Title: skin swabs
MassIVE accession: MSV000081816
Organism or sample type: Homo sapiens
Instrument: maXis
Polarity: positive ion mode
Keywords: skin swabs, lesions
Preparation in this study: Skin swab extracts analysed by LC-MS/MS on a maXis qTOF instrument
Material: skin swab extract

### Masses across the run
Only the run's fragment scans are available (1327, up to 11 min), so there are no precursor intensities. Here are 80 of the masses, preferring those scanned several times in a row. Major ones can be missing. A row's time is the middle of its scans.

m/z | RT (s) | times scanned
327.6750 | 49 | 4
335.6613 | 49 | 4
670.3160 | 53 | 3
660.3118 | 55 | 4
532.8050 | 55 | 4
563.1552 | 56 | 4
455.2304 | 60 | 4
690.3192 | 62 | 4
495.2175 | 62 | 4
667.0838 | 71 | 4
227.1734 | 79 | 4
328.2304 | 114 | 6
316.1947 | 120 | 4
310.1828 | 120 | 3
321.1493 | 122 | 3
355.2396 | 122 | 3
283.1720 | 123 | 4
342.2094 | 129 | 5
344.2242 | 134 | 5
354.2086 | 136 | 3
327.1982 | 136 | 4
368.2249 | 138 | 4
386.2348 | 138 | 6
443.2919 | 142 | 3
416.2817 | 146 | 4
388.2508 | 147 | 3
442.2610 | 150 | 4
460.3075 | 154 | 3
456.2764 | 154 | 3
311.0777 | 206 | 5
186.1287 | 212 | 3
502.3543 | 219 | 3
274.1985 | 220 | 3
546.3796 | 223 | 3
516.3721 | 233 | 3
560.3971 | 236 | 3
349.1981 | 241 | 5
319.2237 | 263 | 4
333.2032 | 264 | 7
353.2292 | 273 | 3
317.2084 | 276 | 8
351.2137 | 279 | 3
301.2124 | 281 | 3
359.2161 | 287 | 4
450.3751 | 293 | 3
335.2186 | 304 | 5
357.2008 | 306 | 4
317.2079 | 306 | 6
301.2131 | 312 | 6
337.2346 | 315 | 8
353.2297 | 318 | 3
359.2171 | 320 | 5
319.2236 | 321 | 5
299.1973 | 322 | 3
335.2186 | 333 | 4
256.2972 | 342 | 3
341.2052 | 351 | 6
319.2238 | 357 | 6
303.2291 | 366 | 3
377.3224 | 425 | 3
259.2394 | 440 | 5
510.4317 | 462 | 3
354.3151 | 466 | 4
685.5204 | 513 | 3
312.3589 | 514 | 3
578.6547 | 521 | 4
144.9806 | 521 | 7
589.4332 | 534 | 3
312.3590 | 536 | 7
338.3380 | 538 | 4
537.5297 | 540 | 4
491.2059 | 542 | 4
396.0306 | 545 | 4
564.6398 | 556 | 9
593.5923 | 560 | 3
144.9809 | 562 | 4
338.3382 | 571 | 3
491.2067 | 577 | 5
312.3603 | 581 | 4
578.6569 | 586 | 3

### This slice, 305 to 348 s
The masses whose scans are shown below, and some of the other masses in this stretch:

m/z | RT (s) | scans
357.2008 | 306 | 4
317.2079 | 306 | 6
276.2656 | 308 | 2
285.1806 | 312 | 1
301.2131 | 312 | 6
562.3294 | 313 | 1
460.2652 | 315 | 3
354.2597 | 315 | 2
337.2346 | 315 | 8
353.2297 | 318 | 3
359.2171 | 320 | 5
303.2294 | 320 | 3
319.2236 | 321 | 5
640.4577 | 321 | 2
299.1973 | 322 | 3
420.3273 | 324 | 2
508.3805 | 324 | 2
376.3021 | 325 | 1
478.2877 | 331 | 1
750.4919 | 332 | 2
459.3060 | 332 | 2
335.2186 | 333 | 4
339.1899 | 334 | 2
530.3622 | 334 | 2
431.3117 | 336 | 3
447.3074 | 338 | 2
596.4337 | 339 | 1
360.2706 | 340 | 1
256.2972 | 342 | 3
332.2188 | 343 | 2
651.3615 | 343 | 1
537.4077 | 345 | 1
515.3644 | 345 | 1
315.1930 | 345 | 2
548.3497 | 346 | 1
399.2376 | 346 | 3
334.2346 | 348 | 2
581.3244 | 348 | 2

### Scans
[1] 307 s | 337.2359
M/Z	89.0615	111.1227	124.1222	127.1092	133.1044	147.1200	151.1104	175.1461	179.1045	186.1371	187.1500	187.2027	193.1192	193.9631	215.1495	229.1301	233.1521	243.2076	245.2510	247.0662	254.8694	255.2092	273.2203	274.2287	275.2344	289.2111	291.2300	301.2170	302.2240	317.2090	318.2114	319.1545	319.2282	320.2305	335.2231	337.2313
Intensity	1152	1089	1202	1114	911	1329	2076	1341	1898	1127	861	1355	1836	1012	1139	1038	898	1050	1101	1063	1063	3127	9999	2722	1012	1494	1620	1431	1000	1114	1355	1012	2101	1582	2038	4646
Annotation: Assigned product ions: 273.2203 C19H29O+, 255.2092 C19H27+. Composition C20H33O4+; not identified further. (p = 0.96)

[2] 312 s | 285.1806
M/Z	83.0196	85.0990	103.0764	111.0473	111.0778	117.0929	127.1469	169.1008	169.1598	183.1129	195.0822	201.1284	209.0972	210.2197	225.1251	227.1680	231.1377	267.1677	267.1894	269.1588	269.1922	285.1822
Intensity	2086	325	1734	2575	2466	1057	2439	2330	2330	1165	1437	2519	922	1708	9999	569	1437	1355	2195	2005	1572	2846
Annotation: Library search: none. Ranked ion formulas (unconfirmed): C14H25N2O4+ 0.63. Top candidate: [M+H]+ of C14H24N2O4. If C14H25N2O4+: assigned product ions: 225.1251 C11H17N2O3+, 127.1469 C9H19+. Mass differences fit H2O to 267.1677.

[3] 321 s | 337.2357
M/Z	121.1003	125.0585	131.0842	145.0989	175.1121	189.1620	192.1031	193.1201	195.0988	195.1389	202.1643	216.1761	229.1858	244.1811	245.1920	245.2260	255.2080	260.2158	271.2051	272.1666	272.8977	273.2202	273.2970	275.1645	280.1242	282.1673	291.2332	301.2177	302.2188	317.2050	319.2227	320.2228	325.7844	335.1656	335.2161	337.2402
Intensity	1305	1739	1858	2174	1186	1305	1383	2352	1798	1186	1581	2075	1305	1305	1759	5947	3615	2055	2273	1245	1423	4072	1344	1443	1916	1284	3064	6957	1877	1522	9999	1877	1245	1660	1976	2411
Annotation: Fragments: 319.2227 C20H31O3+, 301.2177 C20H29O2+, 245.2260 C18H29+. Composition C20H33O4+; not identified further. (p = 0.98)

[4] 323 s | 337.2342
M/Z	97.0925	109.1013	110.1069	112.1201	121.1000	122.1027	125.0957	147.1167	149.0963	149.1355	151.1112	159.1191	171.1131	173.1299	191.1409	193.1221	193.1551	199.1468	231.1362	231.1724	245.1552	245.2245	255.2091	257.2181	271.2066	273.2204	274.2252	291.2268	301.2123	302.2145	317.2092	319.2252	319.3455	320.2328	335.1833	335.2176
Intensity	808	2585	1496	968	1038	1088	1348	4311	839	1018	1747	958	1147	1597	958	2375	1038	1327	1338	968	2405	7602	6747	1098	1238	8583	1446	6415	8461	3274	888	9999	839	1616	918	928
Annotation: Peaks explained: 319.2252 C20H31O3+, 301.2123 C20H29O2+, 273.2204 C19H29O+, 245.2245 C18H29+. Likely formula C20H32O4 ([M+H]+, ion C20H33O4+). (p = 0.94)

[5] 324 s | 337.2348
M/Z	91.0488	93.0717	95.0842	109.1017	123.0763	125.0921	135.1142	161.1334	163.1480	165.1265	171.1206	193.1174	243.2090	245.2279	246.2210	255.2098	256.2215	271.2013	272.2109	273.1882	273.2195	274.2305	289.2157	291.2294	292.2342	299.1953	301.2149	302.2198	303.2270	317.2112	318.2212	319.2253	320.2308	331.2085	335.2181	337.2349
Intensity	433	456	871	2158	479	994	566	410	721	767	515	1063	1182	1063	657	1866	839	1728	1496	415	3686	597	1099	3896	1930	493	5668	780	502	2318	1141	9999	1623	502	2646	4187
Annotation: Fragment formulas: 319.2253 C20H31O3+, 301.2149 C20H29O2+. Likely formula C20H32O4 ([M+H]+, ion C20H33O4+). (p = 0.94)

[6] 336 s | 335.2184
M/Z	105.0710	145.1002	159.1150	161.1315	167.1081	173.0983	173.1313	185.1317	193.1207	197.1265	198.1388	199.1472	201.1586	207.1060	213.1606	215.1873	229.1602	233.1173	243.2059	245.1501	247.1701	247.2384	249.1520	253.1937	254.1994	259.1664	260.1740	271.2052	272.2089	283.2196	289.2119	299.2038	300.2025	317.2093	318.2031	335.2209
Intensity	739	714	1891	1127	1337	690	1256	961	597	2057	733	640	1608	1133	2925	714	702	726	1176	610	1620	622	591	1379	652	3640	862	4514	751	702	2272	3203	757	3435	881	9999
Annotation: Assigned product ions: 317.2093 C20H29O3+, 271.2052 C19H27O+, 259.1664 C17H23O2+, 253.1937 C19H25+, 247.1701 C16H23O2+, 159.1150 C12H15+. Best ion formula, uncertain: C20H31O4+. (p = 0.60)

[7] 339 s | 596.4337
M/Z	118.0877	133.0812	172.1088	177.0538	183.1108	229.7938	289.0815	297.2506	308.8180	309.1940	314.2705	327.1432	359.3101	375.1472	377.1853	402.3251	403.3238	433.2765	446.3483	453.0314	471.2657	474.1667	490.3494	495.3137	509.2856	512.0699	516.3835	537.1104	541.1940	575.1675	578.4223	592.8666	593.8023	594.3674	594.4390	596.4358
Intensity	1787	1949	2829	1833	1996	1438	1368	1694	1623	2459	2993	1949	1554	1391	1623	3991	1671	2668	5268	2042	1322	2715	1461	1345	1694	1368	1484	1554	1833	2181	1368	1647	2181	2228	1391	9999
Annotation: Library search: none. No formula scored well. Mass differences fit H2O to 578.4223. Small ions: 118.0877 C5H12NO2+.

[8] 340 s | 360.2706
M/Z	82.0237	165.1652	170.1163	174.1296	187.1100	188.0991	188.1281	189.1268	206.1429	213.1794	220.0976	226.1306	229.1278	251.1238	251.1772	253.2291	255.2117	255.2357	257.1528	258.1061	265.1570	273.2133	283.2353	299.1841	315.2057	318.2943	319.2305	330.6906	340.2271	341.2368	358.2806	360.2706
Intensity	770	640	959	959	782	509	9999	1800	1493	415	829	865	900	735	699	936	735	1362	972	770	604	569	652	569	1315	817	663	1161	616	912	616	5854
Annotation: Likely formula C19H37NO5 ([M+H]+, ion C19H38NO5+). (p = 0.88). Class: Fatty Acyls. This scan alone may not settle the call.
Ranked candidates for C19H37NO5 [M+H]+: CCCCCCCCCC(=O)OCCCNC(=O)C(O)C(C)(C)CO (in silico), p=0.15; not listed, p=0.85

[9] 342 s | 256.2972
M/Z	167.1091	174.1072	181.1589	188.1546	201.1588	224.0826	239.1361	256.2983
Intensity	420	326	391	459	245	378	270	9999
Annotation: Best ion formula, uncertain: C17H38N+. This scan alone may not settle the call.

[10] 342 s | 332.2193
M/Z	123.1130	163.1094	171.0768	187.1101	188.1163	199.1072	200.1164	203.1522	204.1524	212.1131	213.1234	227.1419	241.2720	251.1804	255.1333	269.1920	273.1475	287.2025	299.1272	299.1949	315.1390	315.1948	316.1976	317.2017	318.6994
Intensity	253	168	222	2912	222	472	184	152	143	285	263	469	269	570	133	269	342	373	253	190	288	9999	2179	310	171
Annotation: Assigned product ions: 315.1948 C20H27O3+, 251.1804 C19H23+, 227.1419 C16H19O+, 187.1101 C13H15O+. [M+NH4]+ of C20H26O3; best candidate, uncertain: CC(C)c1ccc2c(c1)C(=O)CC1C(C)(C(=O)O)CCCC21C. (p = 0.57).
Ranked candidates for C20H26O3 [M+NH4]+: CC(C)c1ccc2c(c1)C(=O)CC1C(C)(C(=O)O)CCCC21C, p=0.57; CC(C)c1ccc2c(c1)C(=O)CC1C(C)(OC=O)CCCC21C, p=0.08; CC(C)c1cc2c(cc1O)C1(C)CCCC3(C)C(=O)OC(C2)C31, p=0.06; CC(C)c1ccc2c(c1)CC(=O)C1C(C)(C(=O)O)CCCC21C, p=0.05; CC(C)c1ccc2c(c1)C(=O)CC1(C)C(C(=O)O)CCCC21C, p=0.05; not listed, p=0.19

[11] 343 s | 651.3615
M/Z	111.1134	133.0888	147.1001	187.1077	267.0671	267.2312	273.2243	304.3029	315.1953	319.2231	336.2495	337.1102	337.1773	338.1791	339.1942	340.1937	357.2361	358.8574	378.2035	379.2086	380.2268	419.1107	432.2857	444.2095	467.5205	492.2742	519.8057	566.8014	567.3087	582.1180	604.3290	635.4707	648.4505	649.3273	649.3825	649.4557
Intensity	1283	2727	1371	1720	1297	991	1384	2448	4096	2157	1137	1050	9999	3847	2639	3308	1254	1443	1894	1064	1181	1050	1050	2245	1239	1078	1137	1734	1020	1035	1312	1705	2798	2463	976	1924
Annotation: Elutes with scan 10, and the two masses fit one molecule, C20H26O3, as [M+NH4]+ there and [2M+Na]+ here. The ion is then C40H52NaO6+.

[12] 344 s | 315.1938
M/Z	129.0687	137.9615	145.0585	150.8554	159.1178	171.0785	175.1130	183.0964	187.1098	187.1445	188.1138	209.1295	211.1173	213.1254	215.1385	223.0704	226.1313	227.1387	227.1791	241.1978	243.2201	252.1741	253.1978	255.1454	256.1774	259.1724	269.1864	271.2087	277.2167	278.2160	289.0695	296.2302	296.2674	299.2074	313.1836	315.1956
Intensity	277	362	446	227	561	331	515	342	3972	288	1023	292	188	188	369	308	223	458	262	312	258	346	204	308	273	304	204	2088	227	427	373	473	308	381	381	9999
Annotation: Elutes with scan 10, and the two masses fit one molecule, C20H26O3, as [M+NH4]+ there and [M+H]+ here. Fragment formulas: 187.1098 C13H15O+, 175.1130 C12H15O+, 159.1178 C12H15+. Tentatively CC(C)c1ccc2c(c1)C(=O)CC1C(C)(C(=O)O)CCCC21C or a related isomer (C20H26O3, [M+H]+). (p = 0.58).
Ranked candidates for C20H26O3 [M+H]+: CC(C)c1ccc2c(c1)C(=O)CC1C(C)(C(=O)O)CCCC21C, p=0.43; not listed, p=0.57

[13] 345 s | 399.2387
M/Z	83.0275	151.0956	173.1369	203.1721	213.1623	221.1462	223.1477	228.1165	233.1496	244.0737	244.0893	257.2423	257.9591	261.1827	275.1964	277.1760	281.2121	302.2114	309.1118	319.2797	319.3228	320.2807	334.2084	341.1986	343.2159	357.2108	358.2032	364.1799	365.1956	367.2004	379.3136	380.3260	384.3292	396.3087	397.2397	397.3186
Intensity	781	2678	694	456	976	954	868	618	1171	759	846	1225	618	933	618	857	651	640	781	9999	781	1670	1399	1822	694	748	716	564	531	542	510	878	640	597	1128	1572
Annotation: Best ion formula, uncertain: C18H39O7S+. This scan alone may not settle the call. Much of the strong signal is not assigned to this ion.

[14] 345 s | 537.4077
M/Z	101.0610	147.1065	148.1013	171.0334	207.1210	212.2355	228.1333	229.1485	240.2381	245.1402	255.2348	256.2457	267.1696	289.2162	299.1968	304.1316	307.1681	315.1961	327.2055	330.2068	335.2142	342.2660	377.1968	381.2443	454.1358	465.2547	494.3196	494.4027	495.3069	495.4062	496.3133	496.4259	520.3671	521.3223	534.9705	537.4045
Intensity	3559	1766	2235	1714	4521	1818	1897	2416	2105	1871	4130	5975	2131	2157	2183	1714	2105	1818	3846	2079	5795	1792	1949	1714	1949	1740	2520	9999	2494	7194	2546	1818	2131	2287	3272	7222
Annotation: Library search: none. No formula scored well. Mass differences fit HNCO to 494.4027.

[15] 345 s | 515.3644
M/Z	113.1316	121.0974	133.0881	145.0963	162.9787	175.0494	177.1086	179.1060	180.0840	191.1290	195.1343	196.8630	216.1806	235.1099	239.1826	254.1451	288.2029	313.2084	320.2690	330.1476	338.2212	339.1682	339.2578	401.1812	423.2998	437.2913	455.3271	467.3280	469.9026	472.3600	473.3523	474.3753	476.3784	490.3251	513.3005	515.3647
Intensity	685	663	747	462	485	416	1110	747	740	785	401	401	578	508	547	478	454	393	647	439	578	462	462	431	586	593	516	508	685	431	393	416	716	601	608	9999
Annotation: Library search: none. No formula scored well. Mass differences fit C2H2O to 473.3523, HNCO to 472.3600. Small ions: 113.1316 C8H17+.

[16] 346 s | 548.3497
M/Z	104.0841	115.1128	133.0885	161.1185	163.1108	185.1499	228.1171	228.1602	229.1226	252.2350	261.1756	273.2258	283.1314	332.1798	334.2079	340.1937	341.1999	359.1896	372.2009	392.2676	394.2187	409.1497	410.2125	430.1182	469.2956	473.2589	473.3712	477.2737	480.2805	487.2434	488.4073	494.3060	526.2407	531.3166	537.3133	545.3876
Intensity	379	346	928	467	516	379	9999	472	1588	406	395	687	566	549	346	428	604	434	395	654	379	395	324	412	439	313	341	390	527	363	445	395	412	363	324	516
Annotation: Best ion formula, uncertain: C24H54NO10S+. This scan alone may not settle the call. (p = 0.62).
Ranked candidates for C24H50O10S [M+NH4]+: CCCCCCCCCCCCOCCOCCOCCOCCOCCOCCOS(=O)(=O)O, p=0.34; not listed, p=0.66

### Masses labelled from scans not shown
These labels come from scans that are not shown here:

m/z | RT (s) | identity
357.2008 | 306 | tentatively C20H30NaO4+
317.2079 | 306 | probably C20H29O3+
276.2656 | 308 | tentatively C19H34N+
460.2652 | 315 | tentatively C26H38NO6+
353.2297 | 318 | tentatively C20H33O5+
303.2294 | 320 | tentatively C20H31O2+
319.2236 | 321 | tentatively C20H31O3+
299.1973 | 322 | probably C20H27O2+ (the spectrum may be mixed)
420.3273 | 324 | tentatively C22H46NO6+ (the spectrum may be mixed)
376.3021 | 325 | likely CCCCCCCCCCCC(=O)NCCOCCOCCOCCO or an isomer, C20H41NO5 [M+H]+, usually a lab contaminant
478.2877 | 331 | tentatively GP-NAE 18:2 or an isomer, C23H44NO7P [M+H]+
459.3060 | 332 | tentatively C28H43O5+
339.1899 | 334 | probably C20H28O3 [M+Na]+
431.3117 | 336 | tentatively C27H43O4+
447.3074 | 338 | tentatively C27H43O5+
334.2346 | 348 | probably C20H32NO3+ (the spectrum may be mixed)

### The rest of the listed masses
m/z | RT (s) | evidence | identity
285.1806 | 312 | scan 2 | unknown
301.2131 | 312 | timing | probably [M+H-2H2O]+ of the molecule that gives 337.2346 (C20H32O4)
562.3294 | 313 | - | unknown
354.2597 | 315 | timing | probably [M+NH4]+ of the molecule that gives 337.2346 (C20H32O4)
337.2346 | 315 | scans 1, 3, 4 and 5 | probably C20H32O4 [M+H]+
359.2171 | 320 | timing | probably [M+Na]+ of the molecule that gives 337.2346 (C20H32O4)
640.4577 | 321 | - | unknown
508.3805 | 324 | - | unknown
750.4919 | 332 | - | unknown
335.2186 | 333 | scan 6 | tentatively C20H31O4+
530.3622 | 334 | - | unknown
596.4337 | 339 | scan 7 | unknown
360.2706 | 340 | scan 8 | probably C19H37NO5 [M+H]+
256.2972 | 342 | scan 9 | tentatively C17H38N+
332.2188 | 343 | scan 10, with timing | probably [M+NH4]+ of the molecule that gives 315.1930 (tentatively CC(C)c1ccc2c(c1)C(=O)CC1C(C)(C(=O)O)CCCC21C or an isomer)
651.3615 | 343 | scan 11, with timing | probably [2M+Na]+ of the molecule that gives 315.1930 (tentatively CC(C)c1ccc2c(c1)C(=O)CC1C(C)(C(=O)O)CCCC21C or an isomer)
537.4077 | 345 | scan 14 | unknown
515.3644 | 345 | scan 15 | unknown
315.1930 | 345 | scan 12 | tentatively CC(C)c1ccc2c(c1)C(=O)CC1C(C)(C(=O)O)CCCC21C or an isomer, C20H26O3 [M+H]+
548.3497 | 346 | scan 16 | tentatively C24H54NO10S+
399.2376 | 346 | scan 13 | tentatively C18H39O7S+ (the spectrum may be mixed)
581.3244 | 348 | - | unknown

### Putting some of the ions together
- At 315 s, 4 masses probably come from one molecule, C20H32O4: 337.2346 [M+H]+, 359.2171 [M+Na]+, 354.2597 [M+NH4]+ and 301.2131 [M+H-2H2O]+.
- At 345 s, 3 masses probably come from one molecule, tentatively CC(C)c1ccc2c(c1)C(=O)CC1C(C)(C(=O)O)CCCC21C or an isomer (C20H26O3): 315.1930 [M+H]+, 332.2188 [M+NH4]+ and 651.3615 [2M+Na]+.